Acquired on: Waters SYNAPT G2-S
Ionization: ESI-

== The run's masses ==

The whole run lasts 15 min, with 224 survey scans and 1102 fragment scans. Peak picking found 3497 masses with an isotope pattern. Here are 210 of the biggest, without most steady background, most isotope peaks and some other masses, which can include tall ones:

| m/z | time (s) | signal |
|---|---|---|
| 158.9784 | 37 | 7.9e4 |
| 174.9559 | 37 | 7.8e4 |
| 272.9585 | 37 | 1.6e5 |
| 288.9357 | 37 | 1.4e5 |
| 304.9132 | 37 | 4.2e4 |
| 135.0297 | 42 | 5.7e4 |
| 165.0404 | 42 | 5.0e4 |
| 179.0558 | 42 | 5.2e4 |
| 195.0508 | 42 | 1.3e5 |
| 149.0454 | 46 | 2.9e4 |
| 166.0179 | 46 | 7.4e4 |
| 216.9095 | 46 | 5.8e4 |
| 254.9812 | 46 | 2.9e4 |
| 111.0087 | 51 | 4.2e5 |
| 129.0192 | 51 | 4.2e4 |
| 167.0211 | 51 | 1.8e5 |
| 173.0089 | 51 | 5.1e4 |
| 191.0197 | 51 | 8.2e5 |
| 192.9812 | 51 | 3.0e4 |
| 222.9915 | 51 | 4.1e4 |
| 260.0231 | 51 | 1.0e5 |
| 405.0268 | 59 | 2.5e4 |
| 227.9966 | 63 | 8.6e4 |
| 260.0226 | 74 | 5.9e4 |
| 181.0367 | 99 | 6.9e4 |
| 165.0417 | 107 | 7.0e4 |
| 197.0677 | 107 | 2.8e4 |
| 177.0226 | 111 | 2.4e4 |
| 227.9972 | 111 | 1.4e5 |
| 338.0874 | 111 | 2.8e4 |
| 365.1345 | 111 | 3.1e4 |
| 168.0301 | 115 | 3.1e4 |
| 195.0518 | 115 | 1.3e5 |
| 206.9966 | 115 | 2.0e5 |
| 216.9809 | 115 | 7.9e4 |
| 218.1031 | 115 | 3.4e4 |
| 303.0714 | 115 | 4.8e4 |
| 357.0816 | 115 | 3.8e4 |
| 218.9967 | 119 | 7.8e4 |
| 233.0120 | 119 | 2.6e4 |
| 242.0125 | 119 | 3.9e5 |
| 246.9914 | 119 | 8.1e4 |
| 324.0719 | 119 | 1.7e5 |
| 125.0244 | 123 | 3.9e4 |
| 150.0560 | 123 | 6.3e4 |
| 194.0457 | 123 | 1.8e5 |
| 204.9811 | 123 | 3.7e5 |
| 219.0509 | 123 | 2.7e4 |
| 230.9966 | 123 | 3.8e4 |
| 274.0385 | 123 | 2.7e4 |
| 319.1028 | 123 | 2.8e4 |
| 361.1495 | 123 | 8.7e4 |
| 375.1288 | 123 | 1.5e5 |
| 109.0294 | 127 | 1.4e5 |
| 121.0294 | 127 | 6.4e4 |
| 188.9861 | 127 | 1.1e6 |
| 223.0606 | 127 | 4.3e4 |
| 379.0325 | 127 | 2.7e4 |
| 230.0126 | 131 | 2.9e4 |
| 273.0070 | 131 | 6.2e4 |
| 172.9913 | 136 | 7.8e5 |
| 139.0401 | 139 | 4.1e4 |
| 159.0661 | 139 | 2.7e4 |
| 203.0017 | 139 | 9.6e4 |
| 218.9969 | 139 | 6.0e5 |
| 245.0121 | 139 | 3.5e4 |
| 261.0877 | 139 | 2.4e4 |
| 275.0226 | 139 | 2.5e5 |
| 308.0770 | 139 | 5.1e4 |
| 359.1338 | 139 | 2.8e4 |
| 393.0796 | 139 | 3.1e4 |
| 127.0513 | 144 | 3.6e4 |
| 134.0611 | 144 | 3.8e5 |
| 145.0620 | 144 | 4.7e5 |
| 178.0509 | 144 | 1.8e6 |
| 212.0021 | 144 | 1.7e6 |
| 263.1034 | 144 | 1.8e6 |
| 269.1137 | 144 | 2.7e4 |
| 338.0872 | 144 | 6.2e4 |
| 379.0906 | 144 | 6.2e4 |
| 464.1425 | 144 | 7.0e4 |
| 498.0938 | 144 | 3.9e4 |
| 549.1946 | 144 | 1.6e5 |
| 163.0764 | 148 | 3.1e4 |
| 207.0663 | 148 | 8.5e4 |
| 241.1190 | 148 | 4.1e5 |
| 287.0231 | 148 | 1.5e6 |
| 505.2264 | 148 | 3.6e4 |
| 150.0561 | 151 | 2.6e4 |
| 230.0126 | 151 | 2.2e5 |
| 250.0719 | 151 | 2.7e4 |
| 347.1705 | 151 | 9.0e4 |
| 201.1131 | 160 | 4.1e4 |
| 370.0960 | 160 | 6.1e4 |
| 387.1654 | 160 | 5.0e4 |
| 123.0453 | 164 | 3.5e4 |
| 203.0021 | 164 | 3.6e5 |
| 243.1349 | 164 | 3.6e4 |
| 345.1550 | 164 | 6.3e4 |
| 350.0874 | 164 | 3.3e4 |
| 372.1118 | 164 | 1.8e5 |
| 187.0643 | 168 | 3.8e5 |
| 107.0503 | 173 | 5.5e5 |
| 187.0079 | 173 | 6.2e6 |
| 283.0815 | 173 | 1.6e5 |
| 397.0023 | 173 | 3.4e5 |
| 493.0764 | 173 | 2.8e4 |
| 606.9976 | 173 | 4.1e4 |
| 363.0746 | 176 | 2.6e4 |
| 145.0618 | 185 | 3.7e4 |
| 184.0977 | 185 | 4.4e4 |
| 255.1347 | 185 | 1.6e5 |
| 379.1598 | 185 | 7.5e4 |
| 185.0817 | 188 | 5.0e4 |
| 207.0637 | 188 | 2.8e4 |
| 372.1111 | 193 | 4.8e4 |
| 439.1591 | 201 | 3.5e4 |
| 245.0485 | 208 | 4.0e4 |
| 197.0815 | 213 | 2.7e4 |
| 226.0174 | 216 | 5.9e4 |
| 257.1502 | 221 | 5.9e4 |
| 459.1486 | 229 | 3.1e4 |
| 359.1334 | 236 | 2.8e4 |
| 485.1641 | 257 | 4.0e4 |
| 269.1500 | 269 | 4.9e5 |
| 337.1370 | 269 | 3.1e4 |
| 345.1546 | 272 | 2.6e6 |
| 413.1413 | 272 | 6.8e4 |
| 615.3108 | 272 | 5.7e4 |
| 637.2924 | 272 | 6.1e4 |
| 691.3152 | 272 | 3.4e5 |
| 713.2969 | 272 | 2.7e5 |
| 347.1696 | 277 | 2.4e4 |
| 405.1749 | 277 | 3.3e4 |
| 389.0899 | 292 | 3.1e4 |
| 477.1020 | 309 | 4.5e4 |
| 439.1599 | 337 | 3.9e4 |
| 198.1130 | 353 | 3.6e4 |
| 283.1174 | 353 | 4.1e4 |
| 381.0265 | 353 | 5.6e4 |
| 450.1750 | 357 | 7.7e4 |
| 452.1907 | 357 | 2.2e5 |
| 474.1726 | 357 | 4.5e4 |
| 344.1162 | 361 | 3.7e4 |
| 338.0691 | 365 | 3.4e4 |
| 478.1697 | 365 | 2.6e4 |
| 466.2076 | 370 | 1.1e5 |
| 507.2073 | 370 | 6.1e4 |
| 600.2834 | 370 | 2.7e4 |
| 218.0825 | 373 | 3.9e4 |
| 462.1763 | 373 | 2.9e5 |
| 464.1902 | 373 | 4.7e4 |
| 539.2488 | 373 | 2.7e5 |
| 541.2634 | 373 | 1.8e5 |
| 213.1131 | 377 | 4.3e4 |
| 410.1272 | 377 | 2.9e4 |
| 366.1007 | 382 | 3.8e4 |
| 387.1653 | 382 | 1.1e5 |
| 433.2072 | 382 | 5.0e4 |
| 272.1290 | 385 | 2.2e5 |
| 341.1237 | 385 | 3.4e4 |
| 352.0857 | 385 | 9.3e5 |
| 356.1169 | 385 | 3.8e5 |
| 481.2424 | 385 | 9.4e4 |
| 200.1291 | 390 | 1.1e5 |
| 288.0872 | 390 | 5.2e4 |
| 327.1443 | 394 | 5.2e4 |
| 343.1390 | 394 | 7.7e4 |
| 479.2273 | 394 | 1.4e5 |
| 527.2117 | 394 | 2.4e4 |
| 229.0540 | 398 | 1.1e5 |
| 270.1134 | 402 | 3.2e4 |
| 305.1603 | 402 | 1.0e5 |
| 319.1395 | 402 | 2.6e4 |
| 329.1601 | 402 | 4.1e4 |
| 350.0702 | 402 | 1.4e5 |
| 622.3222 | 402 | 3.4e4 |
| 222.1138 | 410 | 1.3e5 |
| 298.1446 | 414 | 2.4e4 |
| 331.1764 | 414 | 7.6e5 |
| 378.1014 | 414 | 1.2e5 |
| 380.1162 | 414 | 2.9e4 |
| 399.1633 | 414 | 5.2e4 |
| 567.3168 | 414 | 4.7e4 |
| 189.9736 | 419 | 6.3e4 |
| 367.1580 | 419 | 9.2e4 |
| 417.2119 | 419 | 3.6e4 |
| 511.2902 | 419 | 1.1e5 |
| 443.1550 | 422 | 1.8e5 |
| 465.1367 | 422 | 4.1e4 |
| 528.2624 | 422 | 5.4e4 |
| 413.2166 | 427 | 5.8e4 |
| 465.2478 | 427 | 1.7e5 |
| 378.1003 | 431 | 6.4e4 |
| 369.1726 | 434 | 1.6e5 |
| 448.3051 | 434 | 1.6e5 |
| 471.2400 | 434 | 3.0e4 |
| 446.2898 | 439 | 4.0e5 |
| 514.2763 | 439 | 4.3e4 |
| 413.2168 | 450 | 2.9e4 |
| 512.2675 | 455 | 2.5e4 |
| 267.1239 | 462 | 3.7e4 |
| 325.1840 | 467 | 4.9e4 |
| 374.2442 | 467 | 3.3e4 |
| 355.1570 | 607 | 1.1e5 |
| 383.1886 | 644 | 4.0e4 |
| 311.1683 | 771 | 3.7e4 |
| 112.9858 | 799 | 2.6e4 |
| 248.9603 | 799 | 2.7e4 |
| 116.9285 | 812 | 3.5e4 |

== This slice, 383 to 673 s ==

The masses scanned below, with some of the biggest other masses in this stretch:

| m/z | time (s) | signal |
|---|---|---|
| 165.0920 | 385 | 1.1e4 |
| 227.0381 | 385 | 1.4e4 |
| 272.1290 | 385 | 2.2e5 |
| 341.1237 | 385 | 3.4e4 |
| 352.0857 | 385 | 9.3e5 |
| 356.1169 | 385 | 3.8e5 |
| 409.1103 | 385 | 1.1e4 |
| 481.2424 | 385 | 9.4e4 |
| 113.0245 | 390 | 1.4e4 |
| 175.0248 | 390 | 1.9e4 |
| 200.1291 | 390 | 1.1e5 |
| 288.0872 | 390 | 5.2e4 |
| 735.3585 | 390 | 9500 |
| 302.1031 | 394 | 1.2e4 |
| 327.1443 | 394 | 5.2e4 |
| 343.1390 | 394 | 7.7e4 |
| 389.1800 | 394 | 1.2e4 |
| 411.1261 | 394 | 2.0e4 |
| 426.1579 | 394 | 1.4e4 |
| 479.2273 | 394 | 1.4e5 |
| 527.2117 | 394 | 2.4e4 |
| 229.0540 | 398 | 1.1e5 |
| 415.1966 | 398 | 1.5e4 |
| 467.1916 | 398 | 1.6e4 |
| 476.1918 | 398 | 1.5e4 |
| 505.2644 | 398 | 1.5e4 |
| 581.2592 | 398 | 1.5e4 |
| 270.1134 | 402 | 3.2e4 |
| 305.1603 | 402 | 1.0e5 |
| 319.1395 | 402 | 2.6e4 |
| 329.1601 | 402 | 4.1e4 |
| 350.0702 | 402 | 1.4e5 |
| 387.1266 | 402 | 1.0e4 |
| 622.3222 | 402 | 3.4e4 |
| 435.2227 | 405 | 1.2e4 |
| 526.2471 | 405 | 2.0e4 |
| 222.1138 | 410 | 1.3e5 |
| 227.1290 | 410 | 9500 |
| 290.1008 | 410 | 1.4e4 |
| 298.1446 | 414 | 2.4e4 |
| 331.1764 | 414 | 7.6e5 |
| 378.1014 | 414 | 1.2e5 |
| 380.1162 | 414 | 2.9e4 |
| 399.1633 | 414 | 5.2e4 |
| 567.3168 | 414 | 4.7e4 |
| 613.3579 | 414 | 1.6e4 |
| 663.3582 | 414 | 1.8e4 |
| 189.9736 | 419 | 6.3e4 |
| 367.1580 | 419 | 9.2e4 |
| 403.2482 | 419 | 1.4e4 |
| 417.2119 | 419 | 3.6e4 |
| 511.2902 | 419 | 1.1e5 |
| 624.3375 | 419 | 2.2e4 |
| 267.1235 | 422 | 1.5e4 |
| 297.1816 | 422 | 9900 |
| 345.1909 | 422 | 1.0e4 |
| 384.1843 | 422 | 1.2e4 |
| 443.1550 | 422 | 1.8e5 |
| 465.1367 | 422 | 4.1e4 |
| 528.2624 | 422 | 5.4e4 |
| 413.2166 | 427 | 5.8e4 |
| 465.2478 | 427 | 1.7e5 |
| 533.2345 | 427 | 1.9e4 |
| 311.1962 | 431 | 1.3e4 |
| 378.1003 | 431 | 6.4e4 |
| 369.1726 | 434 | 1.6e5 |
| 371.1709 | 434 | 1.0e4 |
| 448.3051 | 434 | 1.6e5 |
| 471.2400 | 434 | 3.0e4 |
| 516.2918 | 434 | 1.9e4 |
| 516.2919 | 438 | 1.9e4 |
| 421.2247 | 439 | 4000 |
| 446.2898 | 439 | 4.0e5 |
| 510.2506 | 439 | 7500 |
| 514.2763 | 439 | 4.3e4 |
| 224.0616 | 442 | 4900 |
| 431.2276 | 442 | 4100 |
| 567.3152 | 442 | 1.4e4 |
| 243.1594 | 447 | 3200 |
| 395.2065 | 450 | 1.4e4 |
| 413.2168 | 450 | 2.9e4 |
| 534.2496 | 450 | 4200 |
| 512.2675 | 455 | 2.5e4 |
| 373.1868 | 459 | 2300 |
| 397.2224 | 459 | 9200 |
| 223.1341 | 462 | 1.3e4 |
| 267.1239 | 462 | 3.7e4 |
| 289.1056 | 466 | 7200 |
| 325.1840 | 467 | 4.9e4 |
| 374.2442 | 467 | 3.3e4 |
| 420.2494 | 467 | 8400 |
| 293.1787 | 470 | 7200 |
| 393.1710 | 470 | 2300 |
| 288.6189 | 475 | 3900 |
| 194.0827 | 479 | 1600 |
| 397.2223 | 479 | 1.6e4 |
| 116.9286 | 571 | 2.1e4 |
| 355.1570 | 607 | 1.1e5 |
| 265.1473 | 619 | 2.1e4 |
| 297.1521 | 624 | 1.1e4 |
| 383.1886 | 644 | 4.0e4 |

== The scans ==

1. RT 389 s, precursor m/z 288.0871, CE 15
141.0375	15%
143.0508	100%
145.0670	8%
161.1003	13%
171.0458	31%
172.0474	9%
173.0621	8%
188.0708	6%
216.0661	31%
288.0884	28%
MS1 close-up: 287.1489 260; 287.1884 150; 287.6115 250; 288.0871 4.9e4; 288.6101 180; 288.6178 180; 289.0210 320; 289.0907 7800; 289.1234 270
Likely formula C15H15NO5 ([M-H]-, ion C15H14NO5-).
Ranked candidates for C15H15NO5 [M-H]-: O=C(O)CCNC(=O)C=CC=Cc1ccc2c(c1)OCO2 (in silico) (0.19); CC(NC(=O)C=CC=Cc1ccc2c(c1)OCO2)C(=O)O (0.06); none of these (0.75)
Peak formulas, by exact mass: 143.0508 C10H7O-; 145.0670 C10H9O-; 171.0458 C11H7O2-; 173.0621 C11H9O2-; 188.0708 C11H10NO2-; 216.0661 C12H10NO3- loss of C3H4O2; 288.0884 precursor

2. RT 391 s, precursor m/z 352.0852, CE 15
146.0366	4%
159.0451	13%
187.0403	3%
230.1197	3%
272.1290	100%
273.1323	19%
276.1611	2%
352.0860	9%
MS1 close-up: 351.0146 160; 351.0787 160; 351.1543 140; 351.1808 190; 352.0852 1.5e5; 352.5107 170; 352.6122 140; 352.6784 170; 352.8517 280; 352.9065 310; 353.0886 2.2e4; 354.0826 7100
Likely formula C16H19NO6S ([M-H]-, ion C16H18NO6S-).
Peak formulas, by exact mass: 159.0451 C10H7O2-; 272.1290 C16H18NO3- loss of SO3; 352.0860 precursor

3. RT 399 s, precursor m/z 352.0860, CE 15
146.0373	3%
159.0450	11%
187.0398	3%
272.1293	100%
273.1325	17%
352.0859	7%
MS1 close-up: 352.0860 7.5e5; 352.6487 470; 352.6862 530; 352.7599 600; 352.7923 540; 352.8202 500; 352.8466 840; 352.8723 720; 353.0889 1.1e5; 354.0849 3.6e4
Likely formula C16H19NO6S ([M-H]-, ion C16H18NO6S-).
Peak formulas, by exact mass: 159.0450 C10H7O2-; 272.1293 C16H18NO3- loss of SO3; 352.0859 precursor

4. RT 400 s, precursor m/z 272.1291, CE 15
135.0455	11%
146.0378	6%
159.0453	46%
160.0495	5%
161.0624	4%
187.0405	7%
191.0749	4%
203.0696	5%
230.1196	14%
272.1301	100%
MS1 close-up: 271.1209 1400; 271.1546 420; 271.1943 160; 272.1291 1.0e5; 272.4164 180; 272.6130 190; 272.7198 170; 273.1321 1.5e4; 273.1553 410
Elutes with scan 2, which has this ion among its fragments, so it may be a piece formed before the scan. Without that clue: Likely formula C16H19NO3 ([M-H]-, ion C16H18NO3-).
Ranked candidates for C16H19NO3 [M-H]-: O=C(C=CC=Cc1ccc(O)c(O)c1)N1CCCCC1 (0.26); none of these (0.74)
Peak formulas, by exact mass: 135.0455 C8H7O2-; 159.0453 C10H7O2-; 187.0405 C11H7O3- loss of C5H11N; 230.1196 C14H16NO2- loss of C2H2O; 272.1301 precursor

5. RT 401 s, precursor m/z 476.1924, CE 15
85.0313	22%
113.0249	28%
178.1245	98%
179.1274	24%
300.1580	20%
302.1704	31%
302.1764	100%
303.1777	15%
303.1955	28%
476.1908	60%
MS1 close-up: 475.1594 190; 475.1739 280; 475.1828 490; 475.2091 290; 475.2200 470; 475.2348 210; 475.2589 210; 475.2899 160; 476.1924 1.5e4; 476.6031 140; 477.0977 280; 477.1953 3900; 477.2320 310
Precursor loses C6H8O6 to 300.1580.

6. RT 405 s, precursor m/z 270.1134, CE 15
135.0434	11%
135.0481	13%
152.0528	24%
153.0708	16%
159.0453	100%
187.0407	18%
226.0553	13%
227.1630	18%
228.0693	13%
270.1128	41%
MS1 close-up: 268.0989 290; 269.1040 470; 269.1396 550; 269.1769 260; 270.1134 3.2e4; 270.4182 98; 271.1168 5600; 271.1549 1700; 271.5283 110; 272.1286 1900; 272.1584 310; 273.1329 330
Tentative composition C16H16NO3-.
Peak formulas, by exact mass: 153.0708 C12H9-; 159.0453 C10H7O2-; 187.0407 C11H7O3- loss of C5H9N; 270.1128 precursor

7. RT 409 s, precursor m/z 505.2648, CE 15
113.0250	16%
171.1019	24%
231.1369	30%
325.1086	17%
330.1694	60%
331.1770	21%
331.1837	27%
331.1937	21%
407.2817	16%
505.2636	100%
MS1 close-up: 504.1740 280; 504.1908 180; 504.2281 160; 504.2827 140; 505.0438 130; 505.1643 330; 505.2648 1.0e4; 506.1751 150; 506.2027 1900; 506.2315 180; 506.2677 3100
No confident match or formula.

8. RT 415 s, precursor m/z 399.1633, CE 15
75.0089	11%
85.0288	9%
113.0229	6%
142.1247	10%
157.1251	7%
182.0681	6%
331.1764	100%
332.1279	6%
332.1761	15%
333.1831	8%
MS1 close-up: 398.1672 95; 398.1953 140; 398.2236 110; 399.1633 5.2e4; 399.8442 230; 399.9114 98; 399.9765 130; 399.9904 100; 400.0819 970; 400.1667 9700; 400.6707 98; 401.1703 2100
[M-H+HCOONa]- of C16H28O7; a weak lead is CC1CCC(C(C)C)C(OC2OC(C(=O)O)C(O)C(O)C2O)C1 or something close to it. This ion alone may not settle the call.
Peak formulas, by exact mass: 75.0089 C2H3O3-; 85.0288 C4H5O2-; 113.0229 C3H6NaO3-

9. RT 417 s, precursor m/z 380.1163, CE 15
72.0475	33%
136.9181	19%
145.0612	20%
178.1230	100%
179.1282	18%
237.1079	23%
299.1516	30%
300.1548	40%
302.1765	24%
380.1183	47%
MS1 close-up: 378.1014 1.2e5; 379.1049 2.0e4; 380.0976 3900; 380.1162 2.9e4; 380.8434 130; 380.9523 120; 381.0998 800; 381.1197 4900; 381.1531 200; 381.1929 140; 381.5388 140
Unknown.

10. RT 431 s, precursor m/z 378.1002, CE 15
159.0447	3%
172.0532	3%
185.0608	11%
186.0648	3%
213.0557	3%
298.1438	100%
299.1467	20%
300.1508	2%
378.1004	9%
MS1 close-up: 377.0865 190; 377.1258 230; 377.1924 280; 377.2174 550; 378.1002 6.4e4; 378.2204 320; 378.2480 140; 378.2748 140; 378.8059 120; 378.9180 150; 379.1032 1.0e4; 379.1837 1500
Likely formula C18H21NO6S ([M-H]-, ion C18H20NO6S-).
Peak formulas, by exact mass: 185.0608 C12H9O2-; 298.1438 C18H20NO3- loss of SO3; 378.1004 precursor

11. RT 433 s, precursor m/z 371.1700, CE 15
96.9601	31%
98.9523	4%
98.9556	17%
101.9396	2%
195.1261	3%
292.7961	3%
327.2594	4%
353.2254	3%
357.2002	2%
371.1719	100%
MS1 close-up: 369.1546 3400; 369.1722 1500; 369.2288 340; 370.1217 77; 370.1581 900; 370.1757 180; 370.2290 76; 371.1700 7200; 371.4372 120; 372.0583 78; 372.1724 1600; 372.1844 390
[M-H]- of C19H30O5S; best candidate, uncertain: epiandrosterone sulfate, CC12CCC3C(CCC4CC(OS(=O)(=O)O)CCC43C)C1CCC2=O. Likely class: Steroids and steroid derivatives. The selected precursor is its M+2 isotope peak.

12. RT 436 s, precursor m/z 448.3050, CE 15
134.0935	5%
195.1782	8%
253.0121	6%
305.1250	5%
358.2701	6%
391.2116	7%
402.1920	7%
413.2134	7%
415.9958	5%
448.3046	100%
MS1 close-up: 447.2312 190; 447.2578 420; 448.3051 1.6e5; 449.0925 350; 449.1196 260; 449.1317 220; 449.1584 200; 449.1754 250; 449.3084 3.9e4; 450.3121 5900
Tentative composition C26H42NO5-. A better scan would help confirm this.

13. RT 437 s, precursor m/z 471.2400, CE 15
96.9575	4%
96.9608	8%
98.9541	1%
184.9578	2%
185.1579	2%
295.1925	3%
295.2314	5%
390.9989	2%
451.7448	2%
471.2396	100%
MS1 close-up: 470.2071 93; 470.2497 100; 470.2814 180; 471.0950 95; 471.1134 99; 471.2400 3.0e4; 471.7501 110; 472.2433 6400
The ion is C24H39O7S-. A better scan would help confirm this.

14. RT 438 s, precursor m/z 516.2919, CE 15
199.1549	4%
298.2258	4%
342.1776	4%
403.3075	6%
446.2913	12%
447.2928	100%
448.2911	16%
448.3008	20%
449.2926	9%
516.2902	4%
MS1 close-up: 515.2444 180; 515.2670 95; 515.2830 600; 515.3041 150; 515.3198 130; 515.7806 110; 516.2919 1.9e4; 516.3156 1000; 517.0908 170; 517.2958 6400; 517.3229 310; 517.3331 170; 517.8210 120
Tentative composition C27H43NNaO7-. This ion alone may not settle the call.

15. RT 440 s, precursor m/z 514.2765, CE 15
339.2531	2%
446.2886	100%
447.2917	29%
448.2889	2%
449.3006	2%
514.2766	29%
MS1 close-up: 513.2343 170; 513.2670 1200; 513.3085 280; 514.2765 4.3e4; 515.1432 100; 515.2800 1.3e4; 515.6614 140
Tentative composition C27H41NNaO7-. This ion alone may not settle the call.

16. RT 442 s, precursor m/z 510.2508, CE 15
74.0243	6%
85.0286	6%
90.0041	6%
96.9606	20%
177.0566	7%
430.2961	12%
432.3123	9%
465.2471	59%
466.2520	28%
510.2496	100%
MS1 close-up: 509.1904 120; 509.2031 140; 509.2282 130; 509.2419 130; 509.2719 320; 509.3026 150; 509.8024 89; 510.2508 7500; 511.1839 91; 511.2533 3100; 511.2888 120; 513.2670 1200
Tentative composition C26H40NO7S-. A better scan would help confirm this.

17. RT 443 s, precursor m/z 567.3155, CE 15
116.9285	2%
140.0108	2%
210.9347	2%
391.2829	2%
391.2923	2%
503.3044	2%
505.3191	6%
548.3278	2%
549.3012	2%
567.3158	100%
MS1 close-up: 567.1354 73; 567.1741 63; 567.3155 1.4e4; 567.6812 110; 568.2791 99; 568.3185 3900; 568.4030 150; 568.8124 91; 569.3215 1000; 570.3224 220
Tentative composition C30H47O10-. A better scan would help confirm this.

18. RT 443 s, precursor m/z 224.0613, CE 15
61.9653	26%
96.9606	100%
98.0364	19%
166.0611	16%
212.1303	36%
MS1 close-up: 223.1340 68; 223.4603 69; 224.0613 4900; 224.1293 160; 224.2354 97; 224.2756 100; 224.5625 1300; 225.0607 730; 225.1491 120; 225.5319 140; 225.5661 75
Reads as multiply charged ion. This ion alone may not settle the call.

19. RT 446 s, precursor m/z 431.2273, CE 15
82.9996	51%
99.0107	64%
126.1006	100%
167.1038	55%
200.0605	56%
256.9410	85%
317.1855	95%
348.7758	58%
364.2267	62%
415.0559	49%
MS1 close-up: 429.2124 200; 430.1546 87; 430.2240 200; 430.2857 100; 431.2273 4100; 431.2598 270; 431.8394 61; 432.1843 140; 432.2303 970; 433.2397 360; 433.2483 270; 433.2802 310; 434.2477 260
Tentative composition C21H35O9-. This ion alone may not settle the call. Some main peaks are unassigned, so the spectrum may be mixed.

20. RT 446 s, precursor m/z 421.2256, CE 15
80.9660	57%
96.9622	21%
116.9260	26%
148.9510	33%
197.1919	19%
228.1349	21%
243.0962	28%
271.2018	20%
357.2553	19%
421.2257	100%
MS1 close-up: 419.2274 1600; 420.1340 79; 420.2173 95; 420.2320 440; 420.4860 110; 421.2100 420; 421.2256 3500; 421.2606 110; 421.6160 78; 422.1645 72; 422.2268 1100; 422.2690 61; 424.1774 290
Tentative composition C20H37O7S-. A better scan would help confirm this. Some main peaks are unassigned, so the spectrum may be mixed.

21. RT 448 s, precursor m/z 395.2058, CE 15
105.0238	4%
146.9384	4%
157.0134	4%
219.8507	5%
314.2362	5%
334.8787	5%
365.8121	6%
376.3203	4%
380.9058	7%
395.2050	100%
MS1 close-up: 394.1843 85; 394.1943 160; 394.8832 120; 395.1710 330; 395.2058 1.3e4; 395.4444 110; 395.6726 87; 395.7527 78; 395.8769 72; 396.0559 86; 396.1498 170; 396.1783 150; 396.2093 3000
Tentative composition C21H31O7-. A better scan would help confirm this.

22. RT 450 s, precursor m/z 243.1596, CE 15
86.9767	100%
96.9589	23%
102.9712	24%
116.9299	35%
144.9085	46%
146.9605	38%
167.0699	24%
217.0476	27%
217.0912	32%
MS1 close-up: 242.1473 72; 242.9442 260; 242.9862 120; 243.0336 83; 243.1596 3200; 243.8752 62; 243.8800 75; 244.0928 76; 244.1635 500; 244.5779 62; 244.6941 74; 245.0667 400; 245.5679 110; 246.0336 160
The ion is C13H23O4-. A better scan would help confirm this. Some main peaks are unassigned, so the spectrum may be mixed.

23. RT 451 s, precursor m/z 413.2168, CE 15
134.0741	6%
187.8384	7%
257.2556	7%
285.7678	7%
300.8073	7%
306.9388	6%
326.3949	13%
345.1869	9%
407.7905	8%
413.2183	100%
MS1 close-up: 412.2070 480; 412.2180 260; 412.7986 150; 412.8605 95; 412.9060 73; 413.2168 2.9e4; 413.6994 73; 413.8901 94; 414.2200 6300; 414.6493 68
Tentative composition C21H33O8-. This ion alone may not settle the call.

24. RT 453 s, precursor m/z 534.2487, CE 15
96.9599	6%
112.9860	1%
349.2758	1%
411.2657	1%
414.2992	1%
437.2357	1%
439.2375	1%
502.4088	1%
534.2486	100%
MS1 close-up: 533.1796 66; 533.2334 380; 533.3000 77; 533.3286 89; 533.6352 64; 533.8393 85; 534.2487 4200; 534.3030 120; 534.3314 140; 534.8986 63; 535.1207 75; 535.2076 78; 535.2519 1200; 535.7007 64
[M+Na-2H]- of C26H43NO7S; best candidate, uncertain: Sulfoglycolithocholic acid, CC(CCC(=O)NCC(=O)O)C1CCC2C3CCC4CC(OS(=O)(=O)O)CCC4(C)C3CCC12C. This ion alone may not settle the call.
Peak formulas, by exact mass: 96.9599 HO4S-; 112.9860 C2H2NaO4-; 414.2992 C24H41NNaO3-; 534.2486 precursor

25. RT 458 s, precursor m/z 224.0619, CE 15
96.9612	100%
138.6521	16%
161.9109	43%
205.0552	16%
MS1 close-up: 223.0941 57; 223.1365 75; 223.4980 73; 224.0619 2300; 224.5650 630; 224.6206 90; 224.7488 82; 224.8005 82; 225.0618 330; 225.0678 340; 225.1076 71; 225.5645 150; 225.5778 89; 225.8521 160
Likely formula C7H15NO5S ([M-H]-, ion C7H14NO5S-). A better scan would help confirm this.
Peak formulas, by exact mass: 96.9612 HO4S-

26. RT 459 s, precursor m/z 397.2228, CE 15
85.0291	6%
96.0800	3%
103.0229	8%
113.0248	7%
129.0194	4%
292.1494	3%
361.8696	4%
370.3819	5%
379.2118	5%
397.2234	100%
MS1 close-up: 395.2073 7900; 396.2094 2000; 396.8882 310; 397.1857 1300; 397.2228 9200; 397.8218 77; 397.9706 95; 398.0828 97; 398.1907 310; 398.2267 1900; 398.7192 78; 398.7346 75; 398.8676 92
Tentative composition C21H33O7-.

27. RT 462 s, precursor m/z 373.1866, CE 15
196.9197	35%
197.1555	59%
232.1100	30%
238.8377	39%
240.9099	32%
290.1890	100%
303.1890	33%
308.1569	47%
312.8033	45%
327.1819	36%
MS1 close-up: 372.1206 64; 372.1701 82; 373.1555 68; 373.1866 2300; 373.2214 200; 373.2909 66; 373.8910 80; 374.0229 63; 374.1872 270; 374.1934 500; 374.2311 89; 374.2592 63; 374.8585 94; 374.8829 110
Tentative composition C18H29O8-. A better scan would help confirm this. Some main peaks are unassigned, so the spectrum may be mixed.

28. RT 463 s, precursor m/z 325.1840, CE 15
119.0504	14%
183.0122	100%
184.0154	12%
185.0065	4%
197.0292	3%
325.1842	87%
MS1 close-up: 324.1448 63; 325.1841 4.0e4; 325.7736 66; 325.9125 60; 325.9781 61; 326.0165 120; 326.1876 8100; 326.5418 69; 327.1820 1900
Likely formula C18H30O3S ([M-H]-, ion C18H29O3S-). Likely class: Benzene and substituted derivatives.
Ranked candidates for C18H30O3S [M-H]-: 4-dodecan-6-ylbenzenesulfonic acid, CCCCCCC(CCCCC)c1ccc(S(=O)(=O)O)cc1 (0.24); 4-dodecan-3-ylbenzenesulfonic acid, CCCCCCCCCC(CC)c1ccc(S(=O)(=O)O)cc1 (0.13); 4-dodecan-5-ylbenzenesulfonic acid, CCCCCCCC(CCCC)c1ccc(S(=O)(=O)O)cc1 (0.11); Dodecylbenzenesulfonic acid, CCCCCCCCCCCCc1ccc(S(=O)(=O)O)cc1 (0.05); 4-dodecan-4-ylbenzenesulfonic acid, CCCCCCCCC(CCC)c1ccc(S(=O)(=O)O)cc1 (0.04); none of these (0.43)
Peak formulas, by exact mass: 119.0504 C8H7O-; 183.0122 C8H7O3S-; 325.1842 precursor

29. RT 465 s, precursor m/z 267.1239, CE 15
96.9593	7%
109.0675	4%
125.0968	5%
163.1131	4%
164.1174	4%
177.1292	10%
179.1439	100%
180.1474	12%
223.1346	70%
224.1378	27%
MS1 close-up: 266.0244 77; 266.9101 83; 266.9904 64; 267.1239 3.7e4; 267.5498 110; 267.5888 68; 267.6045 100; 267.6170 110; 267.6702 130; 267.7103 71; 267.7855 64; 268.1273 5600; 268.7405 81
Likely formula C14H20O5 ([M-H]-, ion C14H19O5-). A better scan would help confirm this.
Ranked candidates for C14H20O5 [M-H]-: CCCCCc1oc(CCC(=O)O)c(C(=O)O)c1C (0.31); 2-(1-carboxyethyl)-4-methyl-5-pentylfuran-3-carboxylic acid, CCCCCc1oc(C(C)C(=O)O)c(C(=O)O)c1C (0.03); none of these (0.66)
Peak formulas, by exact mass: 125.0968 C8H13O-; 163.1131 C11H15O-; 177.1292 C12H17O- loss of C2H2O4; 179.1439 C12H19O- loss of C2O4; 223.1346 C13H19O3- loss of CO2

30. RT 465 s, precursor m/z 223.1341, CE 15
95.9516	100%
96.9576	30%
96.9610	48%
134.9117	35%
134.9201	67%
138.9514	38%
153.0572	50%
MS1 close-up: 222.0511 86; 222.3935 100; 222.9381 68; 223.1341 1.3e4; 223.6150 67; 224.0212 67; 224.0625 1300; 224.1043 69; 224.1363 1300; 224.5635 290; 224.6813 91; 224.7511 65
Elutes with scan 29, whose fragments include this mass, so it may be a piece formed before the scan. Without that clue: Tentative composition C13H19O3-. Some main peaks are unassigned, so the spectrum may be mixed.

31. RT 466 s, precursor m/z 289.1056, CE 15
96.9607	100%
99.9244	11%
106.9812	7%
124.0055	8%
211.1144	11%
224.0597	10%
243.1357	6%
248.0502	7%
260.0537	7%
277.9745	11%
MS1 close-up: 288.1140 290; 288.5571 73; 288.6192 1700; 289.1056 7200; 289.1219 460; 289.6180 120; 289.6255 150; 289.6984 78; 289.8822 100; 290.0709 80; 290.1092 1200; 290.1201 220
The ion is C14H18NaO5-. This ion alone may not settle the call. Some main peaks are unassigned, so the spectrum may be mixed.

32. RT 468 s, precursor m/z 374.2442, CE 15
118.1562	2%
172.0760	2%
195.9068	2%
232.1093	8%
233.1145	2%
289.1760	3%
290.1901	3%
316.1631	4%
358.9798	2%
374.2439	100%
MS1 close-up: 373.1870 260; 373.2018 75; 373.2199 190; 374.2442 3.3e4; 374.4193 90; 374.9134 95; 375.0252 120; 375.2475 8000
Tentative composition C21H32N3O3-. A better scan would help confirm this.

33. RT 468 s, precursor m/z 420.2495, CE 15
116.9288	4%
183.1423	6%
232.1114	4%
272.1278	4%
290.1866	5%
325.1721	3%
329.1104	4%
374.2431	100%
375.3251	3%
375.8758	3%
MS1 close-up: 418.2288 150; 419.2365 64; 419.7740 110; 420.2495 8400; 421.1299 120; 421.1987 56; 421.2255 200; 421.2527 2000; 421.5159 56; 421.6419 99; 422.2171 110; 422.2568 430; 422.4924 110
Tentative composition C22H34N3O5-. This ion alone may not settle the call.
Peak formulas, by exact mass: 290.1866 C16H24N3O2-; 374.2431 C21H32N3O3- loss of CH2O2

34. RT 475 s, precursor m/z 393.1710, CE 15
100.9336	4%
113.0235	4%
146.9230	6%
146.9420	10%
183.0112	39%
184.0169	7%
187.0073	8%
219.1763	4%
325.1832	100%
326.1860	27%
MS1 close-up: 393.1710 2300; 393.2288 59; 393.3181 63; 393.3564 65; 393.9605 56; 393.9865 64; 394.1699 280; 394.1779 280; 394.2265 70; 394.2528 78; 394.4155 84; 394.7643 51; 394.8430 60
Elutes with scan 28, and the two masses fit one molecule, C18H30O3S, as [M-H]- there and [M-H+HCOONa]- here. [M-H+HCOONa]- of C18H30O3S; a weak lead is 4-dodecan-6-ylbenzenesulfonic acid, CCCCCCC(CCCCC)c1ccc(S(=O)(=O)O)cc1 or something close to it. Likely class: Benzene and substituted derivatives. This ion alone may not settle the call.
Peak formulas, by exact mass: 187.0073 C7H7O4S-; 219.1763 C15H23O-

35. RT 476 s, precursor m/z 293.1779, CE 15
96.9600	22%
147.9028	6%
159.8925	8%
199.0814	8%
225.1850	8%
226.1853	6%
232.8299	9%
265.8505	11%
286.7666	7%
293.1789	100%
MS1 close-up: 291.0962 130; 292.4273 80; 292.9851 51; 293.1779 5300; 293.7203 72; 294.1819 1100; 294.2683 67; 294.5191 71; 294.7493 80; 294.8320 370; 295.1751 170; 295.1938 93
Tentative composition C14H29O4S-. A better scan would help confirm this.

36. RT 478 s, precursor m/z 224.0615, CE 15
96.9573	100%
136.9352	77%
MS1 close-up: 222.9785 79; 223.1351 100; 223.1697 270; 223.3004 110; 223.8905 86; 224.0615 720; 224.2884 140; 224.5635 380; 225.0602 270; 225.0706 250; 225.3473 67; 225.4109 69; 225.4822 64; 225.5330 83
Tentative composition C7H14NO5S-. A better scan would help confirm this. Some main peaks are unassigned, so the spectrum may be mixed. The spectrum may be mixed.

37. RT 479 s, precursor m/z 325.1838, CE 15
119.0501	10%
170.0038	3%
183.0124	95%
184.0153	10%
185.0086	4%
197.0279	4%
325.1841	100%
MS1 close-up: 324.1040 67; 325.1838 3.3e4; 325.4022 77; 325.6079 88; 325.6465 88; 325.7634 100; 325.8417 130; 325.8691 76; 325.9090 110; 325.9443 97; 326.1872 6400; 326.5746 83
Appears at about the same time as scan 34, and the two masses fit one molecule, C18H30O3S, as [M-H+HCOONa]- there and [M-H]- here. That would make the ion C18H29O3S-.
Ranked candidates for C18H30O3S [M-H]-: 4-dodecan-3-ylbenzenesulfonic acid, CCCCCCCCCC(CC)c1ccc(S(=O)(=O)O)cc1 (0.09); 4-dodecan-6-ylbenzenesulfonic acid, CCCCCCC(CCCCC)c1ccc(S(=O)(=O)O)cc1 (0.09); 4-dodecan-2-ylbenzenesulfonic acid, CCCCCCCCCCC(C)c1ccc(S(=O)(=O)O)cc1 (0.06); Dodecylbenzenesulfonic acid, CCCCCCCCCCCCc1ccc(S(=O)(=O)O)cc1 (0.05); none of these (0.71)
Peak formulas, by exact mass: 119.0501 C8H7O-; 183.0124 C8H7O3S-; 197.0279 C9H9O3S-; 325.1841 precursor

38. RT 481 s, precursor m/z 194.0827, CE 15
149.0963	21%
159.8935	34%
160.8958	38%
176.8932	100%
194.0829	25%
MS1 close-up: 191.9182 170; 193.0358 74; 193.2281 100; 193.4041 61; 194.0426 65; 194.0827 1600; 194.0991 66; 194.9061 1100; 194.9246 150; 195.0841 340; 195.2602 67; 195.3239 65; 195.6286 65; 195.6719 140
The ion is C10H12NO3-. A better scan would help confirm this. Some main peaks are unassigned, so the spectrum may be mixed.

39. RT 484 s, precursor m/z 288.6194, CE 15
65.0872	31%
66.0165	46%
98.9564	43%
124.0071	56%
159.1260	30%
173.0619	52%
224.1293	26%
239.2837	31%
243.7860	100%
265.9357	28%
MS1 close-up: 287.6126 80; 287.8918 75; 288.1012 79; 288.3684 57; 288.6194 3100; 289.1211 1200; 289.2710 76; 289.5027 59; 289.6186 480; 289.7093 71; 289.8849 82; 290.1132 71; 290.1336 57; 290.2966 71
Reads as multiply charged ion. This ion alone may not settle the call.

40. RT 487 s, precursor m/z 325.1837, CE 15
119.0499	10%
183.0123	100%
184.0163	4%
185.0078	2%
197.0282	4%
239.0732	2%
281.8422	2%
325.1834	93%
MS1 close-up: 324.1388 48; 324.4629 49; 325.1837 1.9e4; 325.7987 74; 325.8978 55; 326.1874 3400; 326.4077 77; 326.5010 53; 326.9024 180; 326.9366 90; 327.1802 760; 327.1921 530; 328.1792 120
This mass peaks at the same time as that of scan 34, and together they fit one molecule, C18H30O3S, as [M-H+HCOONa]- there and [M-H]- here. The ion is then C18H29O3S-.
Ranked candidates for C18H30O3S [M-H]-: 4-dodecan-6-ylbenzenesulfonic acid, CCCCCCC(CCCCC)c1ccc(S(=O)(=O)O)cc1 (0.24); 4-dodecan-3-ylbenzenesulfonic acid, CCCCCCCCCC(CC)c1ccc(S(=O)(=O)O)cc1 (0.13); 4-dodecan-5-ylbenzenesulfonic acid, CCCCCCCC(CCCC)c1ccc(S(=O)(=O)O)cc1 (0.11); Dodecylbenzenesulfonic acid, CCCCCCCCCCCCc1ccc(S(=O)(=O)O)cc1 (0.05); 4-dodecan-4-ylbenzenesulfonic acid, CCCCCCCCC(CCC)c1ccc(S(=O)(=O)O)cc1 (0.04); none of these (0.43)
Peak formulas, by exact mass: 119.0499 C8H7O-; 183.0123 C8H7O3S-; 197.0282 C9H9O3S-; 325.1834 precursor

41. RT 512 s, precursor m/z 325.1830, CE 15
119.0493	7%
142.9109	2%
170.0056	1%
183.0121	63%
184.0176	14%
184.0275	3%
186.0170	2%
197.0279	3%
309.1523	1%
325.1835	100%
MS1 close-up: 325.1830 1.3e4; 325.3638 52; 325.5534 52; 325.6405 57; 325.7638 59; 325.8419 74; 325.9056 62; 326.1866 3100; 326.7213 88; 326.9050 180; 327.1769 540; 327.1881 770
This mass peaks at the same time as that of scan 34, and the two masses fit one molecule, C18H30O3S, as [M-H+HCOONa]- there and [M-H]- here. That would make the ion C18H29O3S-.
Ranked candidates for C18H30O3S [M-H]-: 4-dodecan-6-ylbenzenesulfonic acid, CCCCCCC(CCCCC)c1ccc(S(=O)(=O)O)cc1 (0.24); 4-dodecan-3-ylbenzenesulfonic acid, CCCCCCCCCC(CC)c1ccc(S(=O)(=O)O)cc1 (0.13); 4-dodecan-5-ylbenzenesulfonic acid, CCCCCCCC(CCCC)c1ccc(S(=O)(=O)O)cc1 (0.11); Dodecylbenzenesulfonic acid, CCCCCCCCCCCCc1ccc(S(=O)(=O)O)cc1 (0.05); 4-dodecan-4-ylbenzenesulfonic acid, CCCCCCCCC(CCC)c1ccc(S(=O)(=O)O)cc1 (0.04); none of these (0.43)
Peak formulas, by exact mass: 119.0493 C8H7O-; 183.0121 C8H7O3S-; 197.0279 C9H9O3S-; 325.1835 precursor

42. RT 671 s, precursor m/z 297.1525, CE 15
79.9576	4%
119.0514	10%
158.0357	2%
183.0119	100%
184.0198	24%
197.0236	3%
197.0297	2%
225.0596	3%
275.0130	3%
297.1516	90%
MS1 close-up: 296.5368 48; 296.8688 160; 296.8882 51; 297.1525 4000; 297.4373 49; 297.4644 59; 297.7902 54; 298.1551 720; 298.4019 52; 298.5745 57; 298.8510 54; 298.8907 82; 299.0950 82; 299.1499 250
Likely formula C16H26O3S ([M-H]-, ion C16H25O3S-). Likely class: Benzene and substituted derivatives.
Ranked candidates for C16H26O3S [M-H]-: 4-decan-3-ylbenzenesulfonic acid, CCCCCCCC(CC)c1ccc(S(=O)(=O)O)cc1 (0.18); 4-decan-2-ylbenzenesulfonic acid, CCCCCCCCC(C)c1ccc(S(=O)(=O)O)cc1 (0.07); 4-decylbenzenesulfonic acid, CCCCCCCCCCc1ccc(S(=O)(=O)O)cc1 (0.05); 4-decan-5-ylbenzenesulfonic acid, CCCCCC(CCCC)c1ccc(S(=O)(=O)O)cc1 (0.04); C10-LAS, CCCCCCC(CCC)c1ccc(S(=O)(=O)O)cc1 (0.04); none of these (0.62)
Peak formulas, by exact mass: 119.0514 C8H7O-; 183.0119 C8H7O3S-; 297.1516 precursor

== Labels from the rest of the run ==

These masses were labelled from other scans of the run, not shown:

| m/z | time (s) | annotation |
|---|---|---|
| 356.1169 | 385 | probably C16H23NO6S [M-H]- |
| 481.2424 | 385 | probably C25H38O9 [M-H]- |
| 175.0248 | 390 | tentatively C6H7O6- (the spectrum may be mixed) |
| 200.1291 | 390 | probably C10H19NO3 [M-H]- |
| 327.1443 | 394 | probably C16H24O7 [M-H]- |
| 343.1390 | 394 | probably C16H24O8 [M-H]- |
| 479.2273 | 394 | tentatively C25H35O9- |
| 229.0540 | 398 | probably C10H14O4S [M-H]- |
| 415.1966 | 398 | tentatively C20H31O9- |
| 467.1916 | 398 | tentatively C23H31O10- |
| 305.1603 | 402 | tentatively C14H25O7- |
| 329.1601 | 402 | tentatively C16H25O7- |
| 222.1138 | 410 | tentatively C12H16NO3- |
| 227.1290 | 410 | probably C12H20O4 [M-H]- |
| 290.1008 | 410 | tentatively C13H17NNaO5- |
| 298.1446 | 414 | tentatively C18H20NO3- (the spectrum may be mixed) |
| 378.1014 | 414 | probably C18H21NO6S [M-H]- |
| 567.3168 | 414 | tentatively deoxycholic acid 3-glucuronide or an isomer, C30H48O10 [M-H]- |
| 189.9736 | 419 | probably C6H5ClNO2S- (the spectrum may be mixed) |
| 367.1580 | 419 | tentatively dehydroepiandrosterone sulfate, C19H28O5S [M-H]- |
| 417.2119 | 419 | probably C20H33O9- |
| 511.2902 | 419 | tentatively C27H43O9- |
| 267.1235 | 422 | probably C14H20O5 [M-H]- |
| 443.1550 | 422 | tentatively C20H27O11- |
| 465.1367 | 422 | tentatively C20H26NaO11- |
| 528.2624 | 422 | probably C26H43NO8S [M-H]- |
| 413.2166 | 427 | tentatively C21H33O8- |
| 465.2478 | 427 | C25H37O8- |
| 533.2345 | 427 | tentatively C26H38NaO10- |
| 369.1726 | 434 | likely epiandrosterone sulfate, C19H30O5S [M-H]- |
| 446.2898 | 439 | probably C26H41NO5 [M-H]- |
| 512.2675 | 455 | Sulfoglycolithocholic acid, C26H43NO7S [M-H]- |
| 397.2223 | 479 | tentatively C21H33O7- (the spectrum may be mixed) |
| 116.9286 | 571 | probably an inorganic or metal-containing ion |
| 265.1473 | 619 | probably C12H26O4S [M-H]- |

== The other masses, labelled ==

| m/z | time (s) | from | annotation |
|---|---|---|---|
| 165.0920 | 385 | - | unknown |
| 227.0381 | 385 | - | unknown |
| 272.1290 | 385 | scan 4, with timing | C16H18NO3-, probably an in-source fragment of the molecule that gives 352.0857 (C16H19NO6S) |
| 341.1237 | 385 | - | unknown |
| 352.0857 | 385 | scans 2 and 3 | probably C16H19NO6S [M-H]- |
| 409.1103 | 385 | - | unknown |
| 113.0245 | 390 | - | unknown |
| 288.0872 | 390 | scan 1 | probably C15H15NO5 [M-H]- |
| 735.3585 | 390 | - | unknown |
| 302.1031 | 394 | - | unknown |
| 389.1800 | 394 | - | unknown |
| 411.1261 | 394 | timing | probably [M-H+HCOONa]- of the molecule that gives 343.1390 (C16H24O8) |
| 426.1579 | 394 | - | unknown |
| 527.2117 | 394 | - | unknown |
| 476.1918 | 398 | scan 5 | unknown |
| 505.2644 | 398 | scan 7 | unknown |
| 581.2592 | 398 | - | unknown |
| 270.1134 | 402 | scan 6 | tentatively C16H16NO3- |
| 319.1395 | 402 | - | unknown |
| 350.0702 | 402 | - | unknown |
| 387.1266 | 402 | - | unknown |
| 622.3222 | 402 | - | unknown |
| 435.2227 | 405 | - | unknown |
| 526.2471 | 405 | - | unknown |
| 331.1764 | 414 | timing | probably [M-H]- of the molecule that gives 399.1633 (tentatively CC1CCC(C(C)C)C(OC2OC(C(=O)O)C(O)C(O)C2O)C1 or an isomer) |
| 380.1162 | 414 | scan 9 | unknown |
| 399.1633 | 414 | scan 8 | tentatively CC1CCC(C(C)C)C(OC2OC(C(=O)O)C(O)C(O)C2O)C1 or an isomer, C16H28O7 [M-H+HCOONa]- |
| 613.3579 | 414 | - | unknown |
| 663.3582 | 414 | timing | probably [2M-H]- of the molecule that gives 399.1633 (tentatively CC1CCC(C(C)C)C(OC2OC(C(=O)O)C(O)C(O)C2O)C1 or an isomer) |
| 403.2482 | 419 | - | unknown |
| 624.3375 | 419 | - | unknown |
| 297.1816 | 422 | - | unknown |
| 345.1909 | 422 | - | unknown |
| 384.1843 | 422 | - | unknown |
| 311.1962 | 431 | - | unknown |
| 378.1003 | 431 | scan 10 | probably C18H21NO6S [M-H]- |
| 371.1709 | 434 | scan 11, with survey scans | probably an isotope peak of 369.1726 |
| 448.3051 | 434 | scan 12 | tentatively C26H42NO5- |
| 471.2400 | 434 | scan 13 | probably C24H39O7S- |
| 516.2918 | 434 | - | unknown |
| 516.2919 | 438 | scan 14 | tentatively C27H43NNaO7- |
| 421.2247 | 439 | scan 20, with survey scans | probably an isotope peak of 419.2276, and not the ion that its scan alone suggests |
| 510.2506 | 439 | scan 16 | tentatively C26H40NO7S- |
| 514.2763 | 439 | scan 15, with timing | probably [M-H+HCOONa]- of the molecule that gives 446.2898 (C26H41NO5) |
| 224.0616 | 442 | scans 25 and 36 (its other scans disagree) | probably C7H15NO5S [M-H]- |
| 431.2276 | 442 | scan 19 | tentatively C21H35O9- (the spectrum may be mixed) |
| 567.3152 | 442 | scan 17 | tentatively C30H47O10- |
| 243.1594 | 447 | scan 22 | probably C13H23O4- (the spectrum may be mixed) |
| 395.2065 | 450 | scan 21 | tentatively C21H31O7- |
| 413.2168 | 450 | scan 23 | tentatively C21H33O8- |
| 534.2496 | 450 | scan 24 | tentatively Sulfoglycolithocholic acid, C26H43NO7S [M+Na-2H]- |
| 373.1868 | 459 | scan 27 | tentatively C18H29O8- (the spectrum may be mixed) |
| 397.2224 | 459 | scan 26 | tentatively C21H33O7- |
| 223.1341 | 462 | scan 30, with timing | C13H19O3-, probably an in-source fragment of the molecule that gives 267.1239 (C14H20O5) |
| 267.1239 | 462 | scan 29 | probably C14H20O5 [M-H]- |
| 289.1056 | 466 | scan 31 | probably C14H18NaO5- (the spectrum may be mixed) |
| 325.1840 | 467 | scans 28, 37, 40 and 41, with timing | probably [M-H]- of the molecule that gives 393.1710 (tentatively 4-dodecan-6-ylbenzenesulfonic acid or an isomer), usually a lab contaminant |
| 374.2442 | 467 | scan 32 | tentatively C21H32N3O3- |
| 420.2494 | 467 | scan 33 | tentatively C22H34N3O5- |
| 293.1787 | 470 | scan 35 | tentatively C14H29O4S- |
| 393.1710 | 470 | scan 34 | tentatively 4-dodecan-6-ylbenzenesulfonic acid or an isomer, C18H30O3S [M-H+HCOONa]-, usually a lab contaminant |
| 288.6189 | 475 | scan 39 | probably a multiply charged ion |
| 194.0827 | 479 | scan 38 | probably C10H12NO3- (the spectrum may be mixed) |
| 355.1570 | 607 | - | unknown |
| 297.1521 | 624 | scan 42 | probably C16H26O3S [M-H]- |
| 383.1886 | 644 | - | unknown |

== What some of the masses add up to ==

- At 385 s, 2 masses probably come from one molecule, C16H19NO6S: 352.0857 [M-H]- and 272.1290 fragment.
- At 394 s, 2 masses probably come from one molecule, C16H24O8: 343.1390 [M-H]- and 411.1261 [M-H+HCOONa]-.
- At 414 s, 3 masses probably come from one molecule, tentatively CC1CCC(C(C)C)C(OC2OC(C(=O)O)C(O)C(O)C2O)C1 or an isomer (C16H28O7): 399.1633 [M-H+HCOONa]-, 331.1764 [M-H]- and 663.3582 [2M-H]-.
- At 439 s, 2 masses probably come from one molecule, C26H41NO5: 446.2898 [M-H]- and 514.2763 [M-H+HCOONa]-.
- At 462 s, 2 masses probably come from one molecule, C14H20O5: 267.1239 [M-H]- and 223.1341 fragment.
- At 470 s, 2 masses probably come from one molecule, tentatively 4-dodecan-6-ylbenzenesulfonic acid or an isomer (C18H30O3S), usually a lab contaminant: 393.1710 [M-H+HCOONa]- and 325.1840 [M-H]-.